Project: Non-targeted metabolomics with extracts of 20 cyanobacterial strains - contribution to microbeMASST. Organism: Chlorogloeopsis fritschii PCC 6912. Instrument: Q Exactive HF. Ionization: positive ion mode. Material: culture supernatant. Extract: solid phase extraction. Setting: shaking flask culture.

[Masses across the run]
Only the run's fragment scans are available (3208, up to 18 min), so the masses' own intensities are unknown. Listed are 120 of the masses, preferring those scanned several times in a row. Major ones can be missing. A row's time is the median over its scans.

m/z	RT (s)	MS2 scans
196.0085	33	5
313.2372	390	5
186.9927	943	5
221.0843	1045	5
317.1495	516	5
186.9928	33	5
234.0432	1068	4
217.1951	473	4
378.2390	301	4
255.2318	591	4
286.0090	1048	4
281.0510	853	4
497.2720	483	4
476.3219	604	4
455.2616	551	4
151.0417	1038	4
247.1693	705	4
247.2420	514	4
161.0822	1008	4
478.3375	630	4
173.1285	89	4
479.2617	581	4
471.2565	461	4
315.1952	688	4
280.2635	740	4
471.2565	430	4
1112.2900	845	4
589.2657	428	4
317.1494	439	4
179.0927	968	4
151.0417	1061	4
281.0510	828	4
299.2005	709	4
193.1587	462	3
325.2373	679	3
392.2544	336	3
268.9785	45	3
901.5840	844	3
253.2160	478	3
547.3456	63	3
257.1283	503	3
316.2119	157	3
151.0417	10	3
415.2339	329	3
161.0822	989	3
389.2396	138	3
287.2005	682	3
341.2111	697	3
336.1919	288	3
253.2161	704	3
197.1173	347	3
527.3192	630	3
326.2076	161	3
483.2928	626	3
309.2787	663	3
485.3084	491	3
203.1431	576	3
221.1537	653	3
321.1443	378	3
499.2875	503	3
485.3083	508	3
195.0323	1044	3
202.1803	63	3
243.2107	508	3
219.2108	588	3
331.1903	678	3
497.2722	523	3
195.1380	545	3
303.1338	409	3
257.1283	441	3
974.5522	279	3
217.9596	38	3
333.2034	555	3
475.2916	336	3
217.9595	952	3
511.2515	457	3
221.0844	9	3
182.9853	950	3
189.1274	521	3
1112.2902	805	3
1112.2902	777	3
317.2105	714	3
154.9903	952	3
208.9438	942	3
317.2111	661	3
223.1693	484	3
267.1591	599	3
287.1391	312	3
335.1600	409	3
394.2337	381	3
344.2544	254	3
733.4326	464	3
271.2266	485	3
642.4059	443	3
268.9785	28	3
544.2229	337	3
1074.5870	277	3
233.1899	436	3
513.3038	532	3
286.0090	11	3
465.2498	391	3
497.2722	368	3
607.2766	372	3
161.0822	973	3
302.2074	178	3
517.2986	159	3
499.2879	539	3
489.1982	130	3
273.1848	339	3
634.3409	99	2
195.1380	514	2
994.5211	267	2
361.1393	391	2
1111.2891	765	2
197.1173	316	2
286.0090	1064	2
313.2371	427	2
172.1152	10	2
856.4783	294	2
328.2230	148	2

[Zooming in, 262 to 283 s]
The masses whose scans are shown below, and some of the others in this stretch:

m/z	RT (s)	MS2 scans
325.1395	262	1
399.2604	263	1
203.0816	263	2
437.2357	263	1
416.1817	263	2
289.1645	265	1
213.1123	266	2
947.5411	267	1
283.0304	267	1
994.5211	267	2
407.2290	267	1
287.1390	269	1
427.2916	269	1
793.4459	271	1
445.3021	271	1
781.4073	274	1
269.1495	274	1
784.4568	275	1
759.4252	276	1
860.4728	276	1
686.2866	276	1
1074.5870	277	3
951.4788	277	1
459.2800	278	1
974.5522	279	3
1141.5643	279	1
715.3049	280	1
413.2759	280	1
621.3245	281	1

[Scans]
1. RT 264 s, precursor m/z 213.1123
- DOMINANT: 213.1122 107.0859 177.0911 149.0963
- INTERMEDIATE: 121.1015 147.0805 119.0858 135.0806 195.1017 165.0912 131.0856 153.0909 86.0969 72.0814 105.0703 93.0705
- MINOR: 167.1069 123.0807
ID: Losses from the precursor: H2O to 195.1017, 2 H2O to 177.0911, C2H4O2 to 153.0909, CH2O2 + H2O to 149.0963. Fragments with one fitting formula: 149.0963 C10H13O+, 147.0805 C10H11O+, 135.0806 C9H11O+, 123.0807 C8H11O+, 121.1015 C9H13+, 119.0858 C9H11+, 107.0859 C8H11+, 105.0703 C8H9+, 93.0705 C7H9+, 72.0814 C4H10N+. No formula scored well. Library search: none.

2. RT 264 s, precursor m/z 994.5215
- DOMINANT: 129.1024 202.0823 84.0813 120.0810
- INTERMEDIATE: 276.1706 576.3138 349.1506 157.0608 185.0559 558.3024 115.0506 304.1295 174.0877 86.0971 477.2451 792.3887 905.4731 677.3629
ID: Fragments with one fitting formula: 174.0877 C6H12N3O3+, 157.0608 C6H9N2O3+, 129.1024 C6H13N2O+, 120.0810 C8H10N+, 115.0506 C4H7N2O2+, 86.0971 C5H12N+, 84.0813 C5H10N+. Often a marker: 120.0810 (phenylalanine immonium), 84.0813 (lysine or pipecolate immonium); isomers are possible. No formula scored well. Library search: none.

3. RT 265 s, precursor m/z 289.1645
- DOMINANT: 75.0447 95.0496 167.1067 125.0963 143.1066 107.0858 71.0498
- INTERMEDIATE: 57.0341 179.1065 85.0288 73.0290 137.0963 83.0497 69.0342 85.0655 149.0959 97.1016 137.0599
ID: Ion formula probably C14H25O6+. (p = 0.86).
Fragment ions: 179.1065 C11H15O2+; 167.1067 C10H15O2+; 149.0959 C10H13O+; 143.1066 C8H15O2+; 137.0963 C9H13O+; 137.0599 C8H9O2+; 125.0963 C8H13O+; 107.0858 C8H11+; 97.1016 C7H13+; 95.0496 C6H7O+; 85.0655 C5H9O+; 85.0288 C4H5O2+; 83.0497 C5H7O+; 75.0447 C3H7O2+; 73.0290 C3H5O2+; 71.0498 C4H7O+; 69.0342 C4H5O+; 57.0341 C3H5O+

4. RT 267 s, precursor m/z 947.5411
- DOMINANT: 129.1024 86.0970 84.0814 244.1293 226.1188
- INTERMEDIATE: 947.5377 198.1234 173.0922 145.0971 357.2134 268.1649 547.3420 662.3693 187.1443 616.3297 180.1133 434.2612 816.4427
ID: Ion formula probably C41H75N10O15+. (p = 0.58).
Fragment ions: 947.5377 C41H75N10O15+ precursor; 616.3297 C25H50N3O14+; 547.3420 C19H47N8O10+; 268.1649 C11H20N6O2+•; 244.1293 C10H18N3O4+; 226.1188 C10H16N3O3+; 198.1234 C9H16N3O2+; 187.1443 C9H19N2O2+; 180.1133 C9H14N3O+; 173.0922 C7H13N2O3+; 145.0971 C6H13N2O2+; 129.1024 C6H13N2O+; 86.0970 C5H12N+; 84.0814 C5H10N+
Structure candidates for C41H74N10O15 [M+H]+, most likely first: CCC(C)C(NC(=O)C(CC(C)C)NC(=O)C(NC(=O)C(CO)NC(=O)C(C)NC(=O)C(CC(C)C)NC(=O)C(CC(=O)O)NC(=O)C(N)CCCCN)C(C)O)C(=O)NC(CO)C(=O)O: 22%; something else: 78%

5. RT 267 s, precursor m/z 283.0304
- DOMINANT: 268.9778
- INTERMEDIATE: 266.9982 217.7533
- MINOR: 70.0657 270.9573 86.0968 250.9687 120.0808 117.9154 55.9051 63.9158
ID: Likely inorganic or metal-containing ion. (p = 0.80)

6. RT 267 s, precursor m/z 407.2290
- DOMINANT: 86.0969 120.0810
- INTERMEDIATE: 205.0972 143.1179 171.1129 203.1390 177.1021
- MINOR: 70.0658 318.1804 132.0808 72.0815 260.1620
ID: Ion C20H31N4O5+, likely [M+H]+ of C20H30N4O5; structure open. (p = 0.99). Likely class: Polypeptides.
Fragment ions: 205.0972 C11H13N2O2+; 203.1390 C9H19N2O3+; 177.1021 C10H13N2O+; 171.1129 C8H15N2O2+; 143.1179 C7H15N2O+; 120.0810 C8H10N+; 86.0969 C5H12N+

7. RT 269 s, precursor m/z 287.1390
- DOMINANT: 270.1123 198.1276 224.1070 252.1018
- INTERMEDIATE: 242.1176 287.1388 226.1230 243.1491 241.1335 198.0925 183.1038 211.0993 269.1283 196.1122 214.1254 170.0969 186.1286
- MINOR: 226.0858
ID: Ion C16H19N2O3+, likely [M+H]+ of C16H18N2O3; structure open. (p = 0.91).
Fragment ions: 287.1388 C16H19N2O3+ precursor; 270.1123 C16H16NO3+ loss of NH3; 269.1283 C16H17N2O2+ loss of H2O; 252.1018 C16H14NO2+ loss of H2O + NH3; 243.1491 C15H19N2O+ loss of CO2; 242.1176 C15H16NO2+ loss of CH3NO; 241.1335 C15H17N2O+ loss of CH2O2; 226.1230 C15H16NO+ loss of CH3NO2; 224.1070 C15H14NO+ loss of CH5NO2; 211.0993 C14H13NO+•; 198.1276 C14H16N+ loss of C2H3NO3; 198.0925 C13H12NO+ loss of C3H7NO2; 196.1122 C14H14N+ loss of C2H5NO3; 186.1286 C13H16N+; 183.1038 C13H13N+•; 170.0969 C12H12N+

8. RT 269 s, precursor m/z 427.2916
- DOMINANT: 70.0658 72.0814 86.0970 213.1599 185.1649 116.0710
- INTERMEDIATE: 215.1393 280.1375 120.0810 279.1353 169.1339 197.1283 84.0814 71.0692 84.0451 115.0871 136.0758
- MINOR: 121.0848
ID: Ion C21H39N4O5+, likely [M+H]+ of C21H38N4O5; structure open. (p = 0.97).
Fragment ions: 215.1393 C10H19N2O3+; 213.1599 C11H21N2O2+; 197.1283 C10H17N2O2+; 185.1649 C10H21N2O+; 169.1339 C9H17N2O+; 136.0758 C8H10NO+; 120.0810 C8H10N+; 116.0710 C5H10NO2+; 115.0871 C5H11N2O+; 86.0970 C5H12N+; 84.0814 C5H10N+; 84.0451 C4H6NO+; 72.0814 C4H10N+; 70.0658 C4H8N+
Structure candidates for C21H38N4O5 [M+H]+, most likely first: CC(C)CC(N)C(=O)NC(C(=O)NC(C(=O)N1CCCC1C(=O)O)C(C)C)C(C)C (in silico): 5%; CCC(C)C(N)C(=O)NC(C(=O)NC(C(=O)N1CCCC1C(=O)O)C(C)C)C(C)C (in silico): 5%; something else: 90%

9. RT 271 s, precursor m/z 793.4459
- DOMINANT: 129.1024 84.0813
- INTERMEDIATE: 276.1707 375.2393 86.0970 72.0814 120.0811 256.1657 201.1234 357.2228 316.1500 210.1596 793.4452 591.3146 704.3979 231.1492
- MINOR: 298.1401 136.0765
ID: Fragments with one fitting formula: 129.1024 C6H13N2O+, 120.0811 C8H10N+, 86.0970 C5H12N+, 84.0813 C5H10N+, 72.0814 C4H10N+. Often a marker: 120.0811 (phenylalanine immonium), 86.0970 (leucine or isoleucine immonium), 84.0813 (lysine or pipecolate immonium); isomers are possible. No formula scored well. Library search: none.

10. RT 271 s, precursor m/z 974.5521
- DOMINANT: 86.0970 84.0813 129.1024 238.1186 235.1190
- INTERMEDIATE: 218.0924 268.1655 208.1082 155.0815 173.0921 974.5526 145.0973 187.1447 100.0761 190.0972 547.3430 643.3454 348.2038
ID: Fragments with one fitting formula: 173.0921 C7H13N2O3+, 155.0815 C7H11N2O2+, 145.0973 C6H13N2O2+, 129.1024 C6H13N2O+, 100.0761 C5H10NO+, 86.0970 C5H12N+, 84.0813 C5H10N+. Often a marker: 86.0970 (leucine or isoleucine immonium), 84.0813 (lysine or pipecolate immonium); isomers are possible. No formula scored well. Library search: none.

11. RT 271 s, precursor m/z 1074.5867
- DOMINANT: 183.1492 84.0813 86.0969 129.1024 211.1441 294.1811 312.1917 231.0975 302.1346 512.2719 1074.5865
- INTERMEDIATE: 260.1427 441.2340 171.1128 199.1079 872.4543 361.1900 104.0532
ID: Fragments with one fitting formula: 171.1128 C8H15N2O2+, 129.1024 C6H13N2O+, 86.0969 C5H12N+, 84.0813 C5H10N+. Often a marker: 86.0969 (leucine or isoleucine immonium), 84.0813 (lysine or pipecolate immonium); isomers are possible. No formula scored well. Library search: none.

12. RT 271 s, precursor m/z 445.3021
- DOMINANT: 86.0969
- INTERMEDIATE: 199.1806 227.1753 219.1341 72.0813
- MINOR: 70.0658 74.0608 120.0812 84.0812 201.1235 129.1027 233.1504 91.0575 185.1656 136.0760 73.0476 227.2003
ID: Ion C21H41N4O6+, likely [M+H]+ of C21H40N4O6; structure open. (p = 0.96).
Fragment ions: 227.1753 C12H23N2O2+; 219.1341 C9H19N2O4+; 199.1806 C11H23N2O+; 86.0969 C5H12N+; 72.0813 C4H10N+; 70.0658 C4H8N+

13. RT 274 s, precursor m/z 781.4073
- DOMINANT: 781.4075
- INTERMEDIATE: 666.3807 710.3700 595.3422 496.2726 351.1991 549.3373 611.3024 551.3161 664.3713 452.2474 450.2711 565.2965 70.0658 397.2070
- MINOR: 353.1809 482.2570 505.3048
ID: Fragments with one fitting formula: 70.0658 C4H8N+. Often a marker: 70.0658 (proline immonium); isomers are possible. No formula scored well. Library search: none.

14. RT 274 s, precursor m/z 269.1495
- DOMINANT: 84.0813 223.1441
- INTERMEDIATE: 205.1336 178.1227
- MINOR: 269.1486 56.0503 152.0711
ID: Ion C13H21N2O4+, likely [M+H]+ of C13H20N2O4; structure open. (p = 0.93). Likely class: Carboxylic acids and derivatives.
Fragment ions: 269.1486 C13H21N2O4+ precursor; 223.1441 C12H19N2O2+ loss of CH2O2; 205.1336 C12H17N2O+ loss of CH2O2 + H2O; 178.1227 C11H16NO+ loss of C2H5NO3; 84.0813 C5H10N+
Structure candidates for C13H20N2O4 [M+H]+, most likely first: C#CC1CCOC1C(=O)NCCCCC(N)C(=O)O: 10%; something else: 90%

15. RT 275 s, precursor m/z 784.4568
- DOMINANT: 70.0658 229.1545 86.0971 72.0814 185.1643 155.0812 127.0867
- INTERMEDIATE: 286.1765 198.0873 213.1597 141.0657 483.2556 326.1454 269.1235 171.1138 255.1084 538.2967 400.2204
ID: Fragments with one fitting formula: 127.0867 C6H11N2O+, 86.0971 C5H12N+, 72.0814 C4H10N+, 70.0658 C4H8N+. Often a marker: 86.0971 (leucine or isoleucine immonium), 70.0658 (proline immonium); isomers are possible. No formula scored well. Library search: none.

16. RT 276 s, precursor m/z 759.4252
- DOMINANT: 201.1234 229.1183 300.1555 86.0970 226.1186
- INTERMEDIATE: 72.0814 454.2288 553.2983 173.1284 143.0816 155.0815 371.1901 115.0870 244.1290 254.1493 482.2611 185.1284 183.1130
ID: Fragments with one fitting formula: 173.1284 C8H17N2O2+, 155.0815 C7H11N2O2+, 143.0816 C6H11N2O2+, 115.0870 C5H11N2O+, 86.0970 C5H12N+, 72.0814 C4H10N+. Often a marker: 86.0970 (leucine or isoleucine immonium); isomers are possible. No formula scored well. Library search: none.

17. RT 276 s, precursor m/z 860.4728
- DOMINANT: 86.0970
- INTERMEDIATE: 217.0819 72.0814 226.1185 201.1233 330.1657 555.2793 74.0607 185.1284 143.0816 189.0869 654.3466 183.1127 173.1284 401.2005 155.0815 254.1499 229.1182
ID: Fragments with one fitting formula: 173.1284 C8H17N2O2+, 155.0815 C7H11N2O2+, 143.0816 C6H11N2O2+, 86.0970 C5H12N+, 74.0607 C3H8NO+, 72.0814 C4H10N+. Often a marker: 86.0970 (leucine or isoleucine immonium); isomers are possible. No formula scored well. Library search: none.

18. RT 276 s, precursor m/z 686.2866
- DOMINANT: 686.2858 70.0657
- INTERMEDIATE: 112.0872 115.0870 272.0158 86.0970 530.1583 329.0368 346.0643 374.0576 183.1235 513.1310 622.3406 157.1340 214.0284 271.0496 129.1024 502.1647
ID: Fragments with one fitting formula: 157.1340 C8H17N2O+, 129.1024 C6H13N2O+, 115.0870 C5H11N2O+, 112.0872 C5H10N3+, 86.0970 C5H12N+, 70.0657 C4H8N+. Often a marker: 70.0657 (proline immonium); isomers are possible. No formula scored well. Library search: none.

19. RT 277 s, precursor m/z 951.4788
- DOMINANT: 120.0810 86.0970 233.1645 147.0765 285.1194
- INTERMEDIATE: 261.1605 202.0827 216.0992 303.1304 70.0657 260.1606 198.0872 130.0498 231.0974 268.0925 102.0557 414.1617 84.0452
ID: Fragments with one fitting formula: 147.0765 C5H11N2O3+, 130.0498 C5H8NO3+, 120.0810 C8H10N+, 102.0557 C4H8NO2+, 86.0970 C5H12N+, 70.0657 C4H8N+. Often a marker: 120.0810 (phenylalanine immonium), 86.0970 (leucine or isoleucine immonium), 70.0657 (proline immonium); isomers are possible. No formula scored well. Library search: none.

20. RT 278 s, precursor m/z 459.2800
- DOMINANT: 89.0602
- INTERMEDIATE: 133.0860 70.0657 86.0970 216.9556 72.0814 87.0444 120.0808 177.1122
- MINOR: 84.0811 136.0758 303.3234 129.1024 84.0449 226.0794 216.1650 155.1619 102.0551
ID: Fragments with one fitting formula: 133.0860 C6H13O3+, 120.0808 C8H10N+, 89.0602 C4H9O2+, 87.0444 C4H7O2+, 86.0970 C5H12N+, 72.0814 C4H10N+, 70.0657 C4H8N+. Often a marker: 133.0860 (polyethylene glycol unit), 89.0602 (polyethylene glycol unit), 86.0970 (leucine or isoleucine immonium); isomers are possible. No formula scored well. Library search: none.

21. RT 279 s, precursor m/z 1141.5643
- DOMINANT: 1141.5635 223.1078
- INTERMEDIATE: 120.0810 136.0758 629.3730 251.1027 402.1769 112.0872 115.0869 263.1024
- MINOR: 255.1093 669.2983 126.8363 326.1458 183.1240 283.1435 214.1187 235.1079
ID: Fragments with one fitting formula: 136.0758 C8H10NO+, 120.0810 C8H10N+, 115.0869 C5H11N2O+, 112.0872 C5H10N3+. Often a marker: 136.0758 (tyrosine immonium), 120.0810 (phenylalanine immonium); isomers are possible. No formula scored well. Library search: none.

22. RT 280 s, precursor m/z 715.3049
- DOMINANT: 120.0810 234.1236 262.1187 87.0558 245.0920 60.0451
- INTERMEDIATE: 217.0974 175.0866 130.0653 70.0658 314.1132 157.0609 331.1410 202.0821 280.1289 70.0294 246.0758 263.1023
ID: Fragments with one fitting formula: 157.0609 C6H9N2O3+, 130.0653 C9H8N+, 120.0810 C8H10N+, 87.0558 C3H7N2O+, 70.0294 C3H4NO+. Often a marker: 130.0653 (indole methylene), 120.0810 (phenylalanine immonium); isomers are possible. No formula scored well. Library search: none.

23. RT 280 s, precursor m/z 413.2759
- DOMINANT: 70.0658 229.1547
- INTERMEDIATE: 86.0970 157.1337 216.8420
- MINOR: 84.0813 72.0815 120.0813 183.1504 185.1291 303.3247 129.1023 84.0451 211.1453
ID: Ion C20H37N4O5+, likely [M+H]+ of C20H36N4O5; structure open. (p = 0.99). Likely class: Polypeptides.
Fragment ions: 229.1547 C11H21N2O3+; 157.1337 C8H17N2O+; 86.0970 C5H12N+; 70.0658 C4H8N+

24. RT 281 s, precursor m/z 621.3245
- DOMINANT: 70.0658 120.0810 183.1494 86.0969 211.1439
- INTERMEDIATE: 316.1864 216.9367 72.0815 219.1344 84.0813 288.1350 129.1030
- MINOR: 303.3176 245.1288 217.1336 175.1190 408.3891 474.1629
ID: Ion formula probably C29H45N6O9+. (p = 0.55).
Fragment ions: 316.1864 C12H24N6O4+•; 288.1350 C15H18N3O3+; 219.1344 C9H19N2O4+; 211.1439 C11H19N2O2+; 183.1494 C10H19N2O+; 129.1030 C6H13N2O+; 120.0810 C8H10N+; 86.0969 C5H12N+; 84.0813 C5H10N+; 72.0815 C4H10N+; 70.0658 C4H8N+

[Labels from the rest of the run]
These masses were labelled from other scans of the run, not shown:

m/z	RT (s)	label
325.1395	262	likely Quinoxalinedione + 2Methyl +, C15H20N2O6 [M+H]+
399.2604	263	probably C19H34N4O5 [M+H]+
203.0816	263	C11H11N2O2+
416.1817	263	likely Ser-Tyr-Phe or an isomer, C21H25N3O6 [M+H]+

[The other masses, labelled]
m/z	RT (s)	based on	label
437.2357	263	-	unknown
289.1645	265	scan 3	tentatively C14H25O6+
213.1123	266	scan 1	unknown
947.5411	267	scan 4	tentatively C41H75N10O15+
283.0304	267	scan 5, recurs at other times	probably an inorganic or metal-containing ion (perhaps background, or a peak's tail)
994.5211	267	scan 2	unknown
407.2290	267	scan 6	probably C20H30N4O5 [M+H]+
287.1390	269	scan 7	probably C16H18N2O3 [M+H]+
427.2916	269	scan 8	probably C21H38N4O5 [M+H]+
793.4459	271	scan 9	unknown
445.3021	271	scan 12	probably C21H40N4O6 [M+H]+
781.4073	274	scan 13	unknown
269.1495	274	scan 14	probably C13H20N2O4 [M+H]+
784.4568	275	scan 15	unknown
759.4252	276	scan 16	unknown
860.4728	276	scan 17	unknown
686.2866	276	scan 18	unknown
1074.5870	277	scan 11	unknown
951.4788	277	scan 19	unknown
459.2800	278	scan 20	unknown
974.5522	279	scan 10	unknown
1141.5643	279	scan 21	unknown
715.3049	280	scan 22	unknown
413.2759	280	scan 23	probably C20H36N4O5 [M+H]+
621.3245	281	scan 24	tentatively C29H45N6O9+